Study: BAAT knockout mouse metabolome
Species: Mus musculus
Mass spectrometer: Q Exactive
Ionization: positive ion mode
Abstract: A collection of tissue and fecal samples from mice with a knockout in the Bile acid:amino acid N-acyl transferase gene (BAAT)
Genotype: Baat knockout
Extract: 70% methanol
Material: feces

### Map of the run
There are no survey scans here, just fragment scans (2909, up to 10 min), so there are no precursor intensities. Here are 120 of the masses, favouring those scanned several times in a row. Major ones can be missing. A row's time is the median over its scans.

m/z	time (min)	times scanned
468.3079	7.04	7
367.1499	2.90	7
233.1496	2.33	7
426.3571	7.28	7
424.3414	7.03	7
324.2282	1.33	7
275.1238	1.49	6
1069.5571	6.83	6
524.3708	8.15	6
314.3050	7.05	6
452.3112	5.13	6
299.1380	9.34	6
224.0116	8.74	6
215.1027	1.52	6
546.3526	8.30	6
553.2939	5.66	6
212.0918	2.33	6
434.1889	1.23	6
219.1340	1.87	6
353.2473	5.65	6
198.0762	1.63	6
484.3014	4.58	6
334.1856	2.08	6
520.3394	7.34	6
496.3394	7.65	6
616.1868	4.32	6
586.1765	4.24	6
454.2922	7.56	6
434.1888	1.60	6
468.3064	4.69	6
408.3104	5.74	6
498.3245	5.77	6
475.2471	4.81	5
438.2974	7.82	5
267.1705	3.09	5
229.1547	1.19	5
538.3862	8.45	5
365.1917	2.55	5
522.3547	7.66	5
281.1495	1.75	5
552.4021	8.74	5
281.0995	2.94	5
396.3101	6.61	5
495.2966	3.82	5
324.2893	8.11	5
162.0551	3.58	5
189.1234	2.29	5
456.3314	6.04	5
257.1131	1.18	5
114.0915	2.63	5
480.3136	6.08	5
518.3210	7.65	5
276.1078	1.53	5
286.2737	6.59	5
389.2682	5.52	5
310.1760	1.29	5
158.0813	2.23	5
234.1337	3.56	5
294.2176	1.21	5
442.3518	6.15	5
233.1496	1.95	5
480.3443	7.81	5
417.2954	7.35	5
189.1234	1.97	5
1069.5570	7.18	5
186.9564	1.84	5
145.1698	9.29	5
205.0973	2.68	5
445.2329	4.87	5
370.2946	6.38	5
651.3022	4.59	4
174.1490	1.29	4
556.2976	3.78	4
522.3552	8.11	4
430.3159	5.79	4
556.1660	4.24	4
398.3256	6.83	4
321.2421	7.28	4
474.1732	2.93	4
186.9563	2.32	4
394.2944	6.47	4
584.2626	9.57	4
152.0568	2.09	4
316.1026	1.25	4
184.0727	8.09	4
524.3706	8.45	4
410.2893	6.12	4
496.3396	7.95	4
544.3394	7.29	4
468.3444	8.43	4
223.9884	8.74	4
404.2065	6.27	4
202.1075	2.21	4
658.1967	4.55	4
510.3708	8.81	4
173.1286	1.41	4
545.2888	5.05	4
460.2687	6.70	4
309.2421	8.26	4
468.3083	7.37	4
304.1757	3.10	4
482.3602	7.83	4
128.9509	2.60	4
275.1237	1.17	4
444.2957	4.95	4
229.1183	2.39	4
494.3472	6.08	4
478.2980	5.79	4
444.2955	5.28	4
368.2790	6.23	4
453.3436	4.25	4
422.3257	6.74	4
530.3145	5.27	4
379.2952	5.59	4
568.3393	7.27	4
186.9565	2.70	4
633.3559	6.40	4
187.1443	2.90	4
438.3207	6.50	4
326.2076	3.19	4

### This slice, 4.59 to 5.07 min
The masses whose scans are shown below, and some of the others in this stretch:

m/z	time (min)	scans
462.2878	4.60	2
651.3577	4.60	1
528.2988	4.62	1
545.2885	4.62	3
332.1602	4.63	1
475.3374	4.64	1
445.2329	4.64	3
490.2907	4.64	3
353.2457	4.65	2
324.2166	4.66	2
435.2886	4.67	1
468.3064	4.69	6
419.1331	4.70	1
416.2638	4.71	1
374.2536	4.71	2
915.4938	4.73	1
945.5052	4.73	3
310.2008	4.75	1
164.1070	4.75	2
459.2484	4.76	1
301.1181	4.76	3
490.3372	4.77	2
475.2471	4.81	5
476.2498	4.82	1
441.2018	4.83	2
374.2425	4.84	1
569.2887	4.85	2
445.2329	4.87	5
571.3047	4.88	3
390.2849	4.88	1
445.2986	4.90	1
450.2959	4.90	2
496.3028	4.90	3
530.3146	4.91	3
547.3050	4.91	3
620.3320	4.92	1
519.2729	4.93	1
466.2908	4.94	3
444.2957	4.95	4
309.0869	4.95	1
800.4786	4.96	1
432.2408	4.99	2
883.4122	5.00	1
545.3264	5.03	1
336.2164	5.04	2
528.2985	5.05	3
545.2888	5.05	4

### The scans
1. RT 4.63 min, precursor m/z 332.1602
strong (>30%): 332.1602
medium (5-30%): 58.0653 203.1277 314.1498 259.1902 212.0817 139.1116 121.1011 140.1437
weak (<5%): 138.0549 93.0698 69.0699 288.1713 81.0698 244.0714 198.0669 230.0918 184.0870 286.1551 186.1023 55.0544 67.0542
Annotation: Ion formula probably C17H22N3O4+.
Fragment ions: 55.0544 = C4H7+; 58.0653 = C3H8N+; 67.0542 = C5H7+; 69.0699 = C5H9+; 81.0698 = C6H9+; 93.0698 = C7H9+; 121.1011 = C9H13+; 138.0549 = C7H8NO2+ loss of C10H14N2O2; 139.1116 = C9H15O+ loss of C8H7N3O3; 140.1437 = C9H18N+ loss of C8H4N2O4; 184.0870 = C11H10N3+ loss of C6H12O4; 186.1023 = C11H12N3+ loss of C6H10O4; 198.0669 = C11H8N3O+ loss of C6H14O3; 212.0817 = C12H10N3O+ loss of C5H12O3; 230.0918 = C12H12N3O2+ loss of C5H10O2; 244.0714 = C12H10N3O3+ loss of C5H12O; 286.1551 = C16H20N3O2+ loss of CH2O2; 288.1713 = C16H22N3O2+ loss of CO2; 314.1498 = C17H20N3O3+ loss of H2O; 332.1602 = precursor

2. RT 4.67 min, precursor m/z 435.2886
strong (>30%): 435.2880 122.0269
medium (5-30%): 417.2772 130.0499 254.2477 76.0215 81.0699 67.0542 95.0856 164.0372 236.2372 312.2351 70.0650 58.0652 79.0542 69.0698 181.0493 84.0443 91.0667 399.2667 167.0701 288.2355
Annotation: Precursor loses H2O to 417.2772, 2 H2O to 399.2667. Low-mass fragments fit 130.0499 C5H8NO3+, 95.0856 C7H11+, 84.0443 C4H6NO+, 81.0699 C6H9+, 79.0542 C6H7+, 70.0650 C4H8N+, 69.0698 C5H9+, 67.0542 C5H7+, 58.0652 C3H8N+. Formula candidates: C21H43N2O5S+, score 0.43. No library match.

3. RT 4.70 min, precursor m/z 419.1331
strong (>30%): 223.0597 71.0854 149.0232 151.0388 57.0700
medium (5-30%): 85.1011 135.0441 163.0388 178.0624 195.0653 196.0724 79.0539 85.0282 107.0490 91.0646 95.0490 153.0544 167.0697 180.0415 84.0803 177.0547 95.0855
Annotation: Composition C21H23O9+; not identified further.
Fragment ions: 57.0700 = C4H9+; 71.0854 = C5H11+; 79.0539 = C6H7+; 85.0282 = C4H5O2+; 85.1011 = C6H13+; 95.0490 = C6H7O+; 95.0855 = C7H11+; 107.0490 = C7H7O+; 135.0441 = C8H7O2+; 149.0232 = C8H5O3+; 151.0388 = C8H7O3+; 153.0544 = C8H9O3+; 163.0388 = C9H7O3+; 167.0697 = C9H11O3+; 177.0547 = C10H9O3+; 178.0624 = C10H10O3+•; 195.0653 = C10H11O4+; 196.0724 = C10H12O4+•; 223.0597 = C11H11O5+ loss of C10H12O4

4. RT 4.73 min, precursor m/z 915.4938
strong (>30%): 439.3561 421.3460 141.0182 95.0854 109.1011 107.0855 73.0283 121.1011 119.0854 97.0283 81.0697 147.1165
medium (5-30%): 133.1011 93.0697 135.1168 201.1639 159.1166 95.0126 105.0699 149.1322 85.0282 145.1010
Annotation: Composition C46H75O18+; not identified further.
Fragment ions: 73.0283 = C3H5O2+; 81.0697 = C6H9+; 85.0282 = C4H5O2+; 93.0697 = C7H9+; 95.0126 = C5H3O2+; 95.0854 = C7H11+; 97.0283 = C5H5O2+; 105.0699 = C8H9+; 107.0855 = C8H11+; 109.1011 = C8H13+; 119.0854 = C9H11+; 121.1011 = C9H13+; 133.1011 = C10H13+; 135.1168 = C10H15+; 141.0182 = C6H5O4+; 145.1010 = C11H13+; 147.1165 = C11H15+; 149.1322 = C11H17+; 159.1166 = C12H15+; 201.1639 = C15H21+; 421.3460 = C30H45O+; 439.3561 = C30H47O2+

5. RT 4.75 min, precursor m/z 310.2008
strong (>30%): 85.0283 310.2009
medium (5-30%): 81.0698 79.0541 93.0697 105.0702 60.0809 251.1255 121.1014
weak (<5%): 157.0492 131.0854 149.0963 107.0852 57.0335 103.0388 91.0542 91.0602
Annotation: Composition C17H28NO4+; not identified further.
Fragment ions: 60.0809 = C3H10N+; 79.0541 = C6H7+; 81.0698 = C6H9+; 85.0283 = C4H5O2+; 93.0697 = C7H9+; 105.0702 = C8H9+; 121.1014 = C9H13+ loss of C8H15NO4; 157.0492 = C7H9O4+ loss of C10H19N; 310.2009 = precursor

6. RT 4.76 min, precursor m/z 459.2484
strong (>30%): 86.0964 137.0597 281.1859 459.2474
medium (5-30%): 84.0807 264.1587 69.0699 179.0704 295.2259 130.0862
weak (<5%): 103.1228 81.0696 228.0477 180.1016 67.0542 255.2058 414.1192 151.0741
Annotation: Likely formula C25H34N2O6 ([M+H]+, ion C25H35N2O6+).
Structure candidates for C25H34N2O6 [M+H]+, most likely first: COc1cc(CCC(=O)NCCCCCNC(=O)CCc2ccc(O)c(OC)c2)ccc1O (in silico), p=0.16; COc1ccc(CCC(=O)NCCCCCNC(=O)CCc2ccc(OC)c(O)c2)cc1O (in silico), p=0.04; none of these, p=0.80
Fragment ions: 69.0699 = C5H9+; 84.0807 = C5H10N+; 86.0964 = C5H12N+; 103.1228 = C5H15N2+; 130.0862 = C6H12NO2+; 137.0597 = C8H9O2+; 179.0704 = C10H11O3+; 264.1587 = C15H22NO3+ loss of C10H13NO3; 281.1859 = C15H25N2O3+ loss of C10H10O3; 295.2259 = C18H31O3+ loss of C7H4N2O3; 459.2474 = precursor

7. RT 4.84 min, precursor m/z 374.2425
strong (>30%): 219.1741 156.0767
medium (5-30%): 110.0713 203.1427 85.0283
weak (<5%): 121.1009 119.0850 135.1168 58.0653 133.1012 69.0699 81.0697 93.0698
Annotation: Likely formula C21H31N3O3 ([M+H]+, ion C21H32N3O3+).
Structure candidates for C21H31N3O3 [M+H]+, most likely first: CC(C)(C)c1cc(CNC(Cc2cnc[nH]2)C(=O)O)cc(C(C)(C)C)c1O (in silico), p=0.20; none of these, p=0.80
Fragment ions: 85.0283 = C4H5O2+; 110.0713 = C5H8N3+; 121.1009 = C9H13+; 156.0767 = C6H10N3O2+; 203.1427 = C14H19O+ loss of C7H13N3O2; 219.1741 = C15H23O+ loss of C6H9N3O2

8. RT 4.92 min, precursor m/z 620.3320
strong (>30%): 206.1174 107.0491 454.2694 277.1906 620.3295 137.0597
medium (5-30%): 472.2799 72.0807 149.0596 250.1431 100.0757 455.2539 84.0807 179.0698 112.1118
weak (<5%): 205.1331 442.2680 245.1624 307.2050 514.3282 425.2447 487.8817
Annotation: Likely formula C35H45N3O7 ([M+H]+, ion C35H46N3O7+).
Structure candidates for C35H45N3O7 [M+H]+, most likely first: COc1cc(CCC(=O)NCCCCN(CCCNC(=O)CCc2ccc(O)cc2)C(=O)CCc2ccc(O)cc2)ccc1O (in silico), p=0.11; COc1cc(CCC(=O)N(CCCCNC(=O)CCc2ccc(O)cc2)CCCNC(=O)CCc2ccc(O)cc2)ccc1O (in silico), p=0.03; none of these, p=0.86
Fragment ions: 72.0807 = C4H10N+; 84.0807 = C5H10N+; 100.0757 = C5H10NO+; 107.0491 = C7H7O+; 112.1118 = C7H14N+; 137.0597 = C8H9O2+; 149.0596 = C9H9O2+; 179.0698 = C10H11O3+; 205.1331 = C12H17N2O+; 206.1174 = C12H16NO2+; 250.1431 = C14H20NO3+; 277.1906 = C16H25N2O2+; 454.2694 = C26H36N3O4+ loss of C9H10O3; 455.2539 = C26H35N2O5+ loss of C9H11NO2; 472.2799 = C26H38N3O5+ loss of C9H8O2; 620.3295 = precursor

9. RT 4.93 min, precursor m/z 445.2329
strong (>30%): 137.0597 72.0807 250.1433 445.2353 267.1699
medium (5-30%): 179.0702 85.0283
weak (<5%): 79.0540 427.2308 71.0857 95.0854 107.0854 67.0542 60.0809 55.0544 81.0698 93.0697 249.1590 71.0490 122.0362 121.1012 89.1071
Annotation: Tentatively JBIR-94, COc1cc(CCC(=O)NCCCCNC(=O)CCc2ccc(O)c(OC)c2)ccc1O (C24H32N2O6, [M+H]+).
Structure candidates for C24H32N2O6 [M+H]+, most likely first: JBIR-94, COc1cc(CCC(=O)NCCCCNC(=O)CCc2ccc(O)c(OC)c2)ccc1O, p=0.67; none of these, p=0.33
Fragment ions: 72.0807 = C4H10N+; 85.0283 = C4H5O2+; 137.0597 = C8H9O2+; 179.0702 = C10H11O3+; 250.1433 = C14H20NO3+ loss of C10H13NO3; 267.1699 = C14H23N2O3+ loss of C10H10O3; 445.2353 = precursor

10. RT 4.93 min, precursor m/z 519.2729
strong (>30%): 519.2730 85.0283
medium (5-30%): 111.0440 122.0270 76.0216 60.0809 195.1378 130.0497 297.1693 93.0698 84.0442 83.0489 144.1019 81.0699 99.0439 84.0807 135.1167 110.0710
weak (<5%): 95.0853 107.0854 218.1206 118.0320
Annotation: Low-mass fragments fit 144.1019 C7H14NO2+, 135.1167 C10H15+, 130.0497 C5H8NO3+, 111.0440 C6H7O2+, 110.0710 C5H8N3+, 107.0854 C8H11+, 99.0439 C5H7O2+, 95.0853 C7H11+, 93.0698 C7H9+, 85.0283 C4H5O2+, 84.0807 C5H10N+, 84.0442 C4H6NO+, 83.0489 C5H7O+, 81.0699 C6H9+, 60.0809 C3H10N+. Formula candidates: C24H43N2O8S+, score 0.18. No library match.

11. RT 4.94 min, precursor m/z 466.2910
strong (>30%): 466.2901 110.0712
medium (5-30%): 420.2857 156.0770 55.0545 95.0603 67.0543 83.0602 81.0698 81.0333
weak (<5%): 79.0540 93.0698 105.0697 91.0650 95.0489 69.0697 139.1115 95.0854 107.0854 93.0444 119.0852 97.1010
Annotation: Ion formula probably C24H40N3O6+.
Fragment ions: 55.0545 = C4H7+; 67.0543 = C5H7+; 69.0697 = C5H9+; 79.0540 = C6H7+; 81.0333 = C5H5O+; 81.0698 = C6H9+; 83.0602 = C4H7N2+; 93.0444 = C5H5N2+; 93.0698 = C7H9+; 95.0489 = C6H7O+; 95.0603 = C5H7N2+; 95.0854 = C7H11+; 97.1010 = C7H13+; 105.0697 = C8H9+; 107.0854 = C8H11+; 110.0712 = C5H8N3+; 119.0852 = C9H11+; 139.1115 = C9H15O+; 156.0770 = C6H10N3O2+; 420.2857 = C23H38N3O4+ loss of CH2O2; 466.2901 = precursor

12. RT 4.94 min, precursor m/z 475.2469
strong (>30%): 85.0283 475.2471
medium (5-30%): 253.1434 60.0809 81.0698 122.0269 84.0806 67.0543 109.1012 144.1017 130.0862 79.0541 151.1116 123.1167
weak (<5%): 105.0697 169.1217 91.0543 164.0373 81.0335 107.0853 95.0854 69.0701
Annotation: Ion formula probably C22H39N2O7S+.
Fragment ions: 60.0809 = C3H10N+; 67.0543 = C5H7+; 79.0541 = C6H7+; 81.0335 = C5H5O+; 81.0698 = C6H9+; 84.0806 = C5H10N+; 85.0283 = C4H5O2+; 91.0543 = C7H7+; 95.0854 = C7H11+; 105.0697 = C8H9+; 107.0853 = C8H11+; 109.1012 = C8H13+; 122.0269 = C3H8NO2S+; 123.1167 = C9H15+; 130.0862 = C6H12NO2+; 144.1017 = C7H14NO2+; 151.1116 = C10H15O+; 164.0373 = C5H10NO3S+; 169.1217 = C10H17O2+; 253.1434 = C14H21O4+; 475.2471 = precursor

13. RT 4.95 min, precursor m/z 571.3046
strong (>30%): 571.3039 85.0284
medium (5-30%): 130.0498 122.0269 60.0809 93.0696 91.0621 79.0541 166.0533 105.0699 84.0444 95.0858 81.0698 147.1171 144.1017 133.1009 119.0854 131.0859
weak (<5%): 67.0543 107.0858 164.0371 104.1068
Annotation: Low-mass fragments fit 147.1171 C11H15+, 144.1017 C7H14NO2+, 133.1009 C10H13+, 131.0859 C10H11+, 130.0498 C5H8NO3+, 119.0854 C9H11+, 107.0858 C8H11+, 105.0699 C8H9+, 104.1068 C5H14NO+, 95.0858 C7H11+, 93.0696 C7H9+, 85.0284 C4H5O2+, 84.0444 C4H6NO+, 81.0698 C6H9+, 79.0541 C6H7+, 67.0543 C5H7+, 60.0809 C3H10N+. Formula candidates: C28H47N2O8S+, score 0.38. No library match.

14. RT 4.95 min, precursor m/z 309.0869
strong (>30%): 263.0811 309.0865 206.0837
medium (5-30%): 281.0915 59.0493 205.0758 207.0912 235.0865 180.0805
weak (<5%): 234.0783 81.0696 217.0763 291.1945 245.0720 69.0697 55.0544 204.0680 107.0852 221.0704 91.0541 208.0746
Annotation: [M+H]+ of C17H12N2O4, probably Flazin, O=C(O)c1cc2c([nH]c3ccccc32)c(-c2ccc(CO)o2)n1.
Structure candidates for C17H12N2O4 [M+H]+, most likely first: Flazin, O=C(O)c1cc2c([nH]c3ccccc32)c(-c2ccc(CO)o2)n1, p=0.71; none of these, p=0.29
Fragment ions: 180.0805 = C13H10N+ loss of C4H3NO4; 205.0758 = C14H9N2+ loss of C3H4O4; 206.0837 = C14H10N2+•; 207.0912 = C14H11N2+ loss of C3H2O4; 235.0865 = C15H11N2O+ loss of C2H2O3; 263.0811 = C16H11N2O2+ loss of CH2O2; 281.0915 = C16H13N2O3+ loss of CO; 309.0865 = precursor

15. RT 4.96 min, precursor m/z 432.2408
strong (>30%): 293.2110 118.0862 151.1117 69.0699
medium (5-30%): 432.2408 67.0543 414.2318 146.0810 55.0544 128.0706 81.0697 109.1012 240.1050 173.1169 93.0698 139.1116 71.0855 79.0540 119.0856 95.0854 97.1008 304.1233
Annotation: Ion formula probably C21H38NO6S+.
Fragment ions: 55.0544 = C4H7+; 67.0543 = C5H7+; 69.0699 = C5H9+; 71.0855 = C5H11+; 79.0540 = C6H7+; 81.0697 = C6H9+; 93.0698 = C7H9+; 95.0854 = C7H11+; 97.1008 = C7H13+; 109.1012 = C8H13+; 118.0862 = C5H12NO2+; 119.0856 = C9H11+; 128.0706 = C6H10NO2+; 139.1116 = C9H15O+; 146.0810 = C6H12NO3+; 151.1117 = C10H15O+; 173.1169 = C9H17O3+; 240.1050 = C12H18NO2S+ loss of C9H20O4; 293.2110 = C18H29O3+ loss of C3H9NO3S; 414.2318 = C21H36NO5S+ loss of H2O; 432.2408 = precursor

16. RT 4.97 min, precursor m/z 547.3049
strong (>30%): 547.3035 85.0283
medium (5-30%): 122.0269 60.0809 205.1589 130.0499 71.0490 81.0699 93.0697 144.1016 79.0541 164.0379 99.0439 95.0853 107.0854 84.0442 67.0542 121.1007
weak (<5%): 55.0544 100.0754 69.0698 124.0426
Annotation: Likely formula C26H43NO8S ([M+NH4]+, ion C26H47N2O8S+). A better scan would help confirm this.
Fragment ions: 55.0544 = C4H7+; 60.0809 = C3H10N+; 67.0542 = C5H7+; 69.0698 = C5H9+; 71.0490 = C4H7O+; 79.0541 = C6H7+; 81.0699 = C6H9+; 84.0442 = C4H6NO+; 85.0283 = C4H5O2+; 93.0697 = C7H9+; 95.0853 = C7H11+; 99.0439 = C5H7O2+; 100.0754 = C5H10NO+; 107.0854 = C8H11+; 121.1007 = C9H13+; 122.0269 = C3H8NO2S+; 124.0426 = C3H10NO2S+; 130.0499 = C5H8NO3+; 144.1016 = C7H14NO2+; 164.0379 = C5H10NO3S+; 205.1589 = C14H21O+; 547.3035 = precursor

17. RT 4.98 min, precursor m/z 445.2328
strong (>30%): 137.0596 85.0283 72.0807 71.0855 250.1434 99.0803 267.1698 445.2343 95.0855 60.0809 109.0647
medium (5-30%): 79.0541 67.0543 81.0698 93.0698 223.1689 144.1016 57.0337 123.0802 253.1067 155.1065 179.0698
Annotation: Likely formula C24H32N2O6 ([M+H]+, ion C24H33N2O6+).
Structure candidates for C24H32N2O6 [M+H]+, most likely first: JBIR-94, COc1cc(CCC(=O)NCCCCNC(=O)CCc2ccc(O)c(OC)c2)ccc1O, p=0.45; COc1ccc(CCC(=O)NCCCCNC(=O)CCc2ccc(OC)c(O)c2)cc1O (in silico), p=0.04; none of these, p=0.51
Fragment ions: 57.0337 = C3H5O+; 60.0809 = C3H10N+; 67.0543 = C5H7+; 71.0855 = C5H11+; 72.0807 = C4H10N+; 79.0541 = C6H7+; 81.0698 = C6H9+; 85.0283 = C4H5O2+; 93.0698 = C7H9+; 95.0855 = C7H11+; 99.0803 = C6H11O+; 109.0647 = C7H9O+; 123.0802 = C8H11O+; 137.0596 = C8H9O2+; 144.1016 = C7H14NO2+; 155.1065 = C9H15O2+; 179.0698 = C10H11O3+; 223.1689 = C14H23O2+; 250.1434 = C14H20NO3+ loss of C10H13NO3; 253.1067 = C13H17O5+ loss of C11H16N2O; 267.1698 = C14H23N2O3+ loss of C10H10O3; 445.2343 = precursor

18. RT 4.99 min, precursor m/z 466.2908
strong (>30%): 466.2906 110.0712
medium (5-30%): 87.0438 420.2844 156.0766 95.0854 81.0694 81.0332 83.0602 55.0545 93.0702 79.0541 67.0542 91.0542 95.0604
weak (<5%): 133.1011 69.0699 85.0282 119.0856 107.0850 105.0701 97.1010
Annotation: Ion formula probably C24H40N3O6+. A better scan would help confirm this.
Fragment ions: 55.0545 = C4H7+; 67.0542 = C5H7+; 69.0699 = C5H9+; 79.0541 = C6H7+; 81.0332 = C5H5O+; 81.0694 = C6H9+; 83.0602 = C4H7N2+; 85.0282 = C4H5O2+; 87.0438 = C4H7O2+; 91.0542 = C7H7+; 93.0702 = C7H9+; 95.0604 = C5H7N2+; 95.0854 = C7H11+; 97.1010 = C7H13+; 105.0701 = C8H9+; 107.0850 = C8H11+; 110.0712 = C5H8N3+; 119.0856 = C9H11+; 133.1011 = C10H13+; 156.0766 = C6H10N3O2+; 420.2844 = C23H38N3O4+ loss of CH2O2; 466.2906 = precursor

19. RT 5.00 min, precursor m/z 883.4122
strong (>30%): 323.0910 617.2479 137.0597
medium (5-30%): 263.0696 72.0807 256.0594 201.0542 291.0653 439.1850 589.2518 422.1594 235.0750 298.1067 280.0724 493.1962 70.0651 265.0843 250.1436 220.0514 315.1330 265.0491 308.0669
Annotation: Low-mass fragments fit 72.0807 C4H10N+, 70.0651 C4H8N+. Formula: undetermined. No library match.

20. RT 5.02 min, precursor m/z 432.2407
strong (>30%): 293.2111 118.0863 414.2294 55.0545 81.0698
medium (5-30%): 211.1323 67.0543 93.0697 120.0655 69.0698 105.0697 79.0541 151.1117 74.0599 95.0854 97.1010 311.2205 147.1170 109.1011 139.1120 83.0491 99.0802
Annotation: Ion formula probably C21H38NO6S+. A better scan would help confirm this.
Fragment ions: 55.0545 = C4H7+; 67.0543 = C5H7+; 69.0698 = C5H9+; 74.0599 = C3H8NO+; 79.0541 = C6H7+; 81.0698 = C6H9+; 83.0491 = C5H7O+; 93.0697 = C7H9+; 95.0854 = C7H11+; 97.1010 = C7H13+; 99.0802 = C6H11O+; 105.0697 = C8H9+; 109.1011 = C8H13+; 118.0863 = C5H12NO2+; 120.0655 = C4H10NO3+; 139.1120 = C9H15O+; 147.1170 = C11H15+; 151.1117 = C10H15O+; 211.1323 = C12H19O3+; 293.2111 = C18H29O3+ loss of C3H9NO3S; 311.2205 = C18H31O4+ loss of C3H7NO2S; 414.2294 = C21H36NO5S+ loss of H2O

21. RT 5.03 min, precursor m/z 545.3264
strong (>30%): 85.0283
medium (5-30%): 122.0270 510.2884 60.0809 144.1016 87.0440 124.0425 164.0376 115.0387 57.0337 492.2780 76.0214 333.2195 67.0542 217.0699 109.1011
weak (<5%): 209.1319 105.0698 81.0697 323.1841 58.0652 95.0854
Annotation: Ion formula probably C27H49N2O7S+.
Fragment ions: 57.0337 = C3H5O+; 58.0652 = C3H8N+; 60.0809 = C3H10N+; 67.0542 = C5H7+; 76.0214 = C2H6NS+; 81.0697 = C6H9+; 85.0283 = C4H5O2+; 87.0440 = C4H7O2+; 95.0854 = C7H11+; 105.0698 = C8H9+; 109.1011 = C8H13+; 115.0387 = C5H7O3+; 122.0270 = C3H8NO2S+; 124.0425 = C3H10NO2S+; 144.1016 = C7H14NO2+; 164.0376 = C5H10NO3S+; 217.0699 = C9H13O6+; 323.1841 = C18H27O5+; 333.2195 = C16H33N2O3S+; 492.2780 = C27H42NO5S+ loss of 2 H2O + NH3; 510.2884 = C27H44NO6S+ loss of H2O + NH3

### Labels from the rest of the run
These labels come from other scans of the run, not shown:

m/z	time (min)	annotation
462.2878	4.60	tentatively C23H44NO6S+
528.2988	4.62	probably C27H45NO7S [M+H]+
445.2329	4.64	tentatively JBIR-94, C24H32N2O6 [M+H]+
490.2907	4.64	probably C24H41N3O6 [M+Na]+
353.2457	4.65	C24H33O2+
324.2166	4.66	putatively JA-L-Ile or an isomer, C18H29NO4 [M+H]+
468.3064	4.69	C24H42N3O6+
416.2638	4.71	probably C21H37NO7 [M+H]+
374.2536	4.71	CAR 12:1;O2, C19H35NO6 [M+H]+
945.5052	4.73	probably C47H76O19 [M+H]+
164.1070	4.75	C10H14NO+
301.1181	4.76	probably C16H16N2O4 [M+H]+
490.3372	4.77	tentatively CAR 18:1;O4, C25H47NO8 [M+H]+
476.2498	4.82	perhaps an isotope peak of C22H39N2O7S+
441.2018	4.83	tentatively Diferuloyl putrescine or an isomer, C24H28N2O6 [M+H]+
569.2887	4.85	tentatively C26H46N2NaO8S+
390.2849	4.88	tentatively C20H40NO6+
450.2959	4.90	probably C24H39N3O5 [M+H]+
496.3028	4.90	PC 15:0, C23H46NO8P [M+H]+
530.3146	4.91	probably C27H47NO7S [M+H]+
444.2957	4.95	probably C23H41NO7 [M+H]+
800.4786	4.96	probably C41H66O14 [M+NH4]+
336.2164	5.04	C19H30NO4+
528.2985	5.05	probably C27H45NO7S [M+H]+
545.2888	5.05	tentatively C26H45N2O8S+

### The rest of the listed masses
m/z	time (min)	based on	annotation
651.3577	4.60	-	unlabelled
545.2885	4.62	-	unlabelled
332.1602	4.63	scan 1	tentatively C17H22N3O4+
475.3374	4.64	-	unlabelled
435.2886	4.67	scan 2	unlabelled
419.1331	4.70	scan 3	C21H23O9+
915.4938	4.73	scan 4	C46H75O18+
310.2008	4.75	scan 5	C17H28NO4+
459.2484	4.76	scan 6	probably C25H34N2O6 [M+H]+
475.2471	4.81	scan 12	tentatively C22H39N2O7S+
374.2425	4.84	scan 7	probably C21H31N3O3 [M+H]+
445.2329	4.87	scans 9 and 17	tentatively JBIR-94, C24H32N2O6 [M+H]+
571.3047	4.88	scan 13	unlabelled
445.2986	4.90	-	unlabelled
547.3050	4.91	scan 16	probably C26H43NO8S [M+NH4]+
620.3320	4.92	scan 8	probably C35H45N3O7 [M+H]+
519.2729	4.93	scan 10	unlabelled
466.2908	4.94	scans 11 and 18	tentatively C24H40N3O6+
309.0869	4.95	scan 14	likely Flazin, C17H12N2O4 [M+H]+
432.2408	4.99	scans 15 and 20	tentatively C21H38NO6S+
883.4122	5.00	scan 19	unlabelled
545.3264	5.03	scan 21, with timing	probably [M+NH4]+ of the molecule that gives 528.2985 (C27H45NO7S)

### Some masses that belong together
- At 5.05 min, 2 masses probably come from one molecule, C27H45NO7S: 528.2985 [M+H]+ and 545.3264 [M+NH4]+.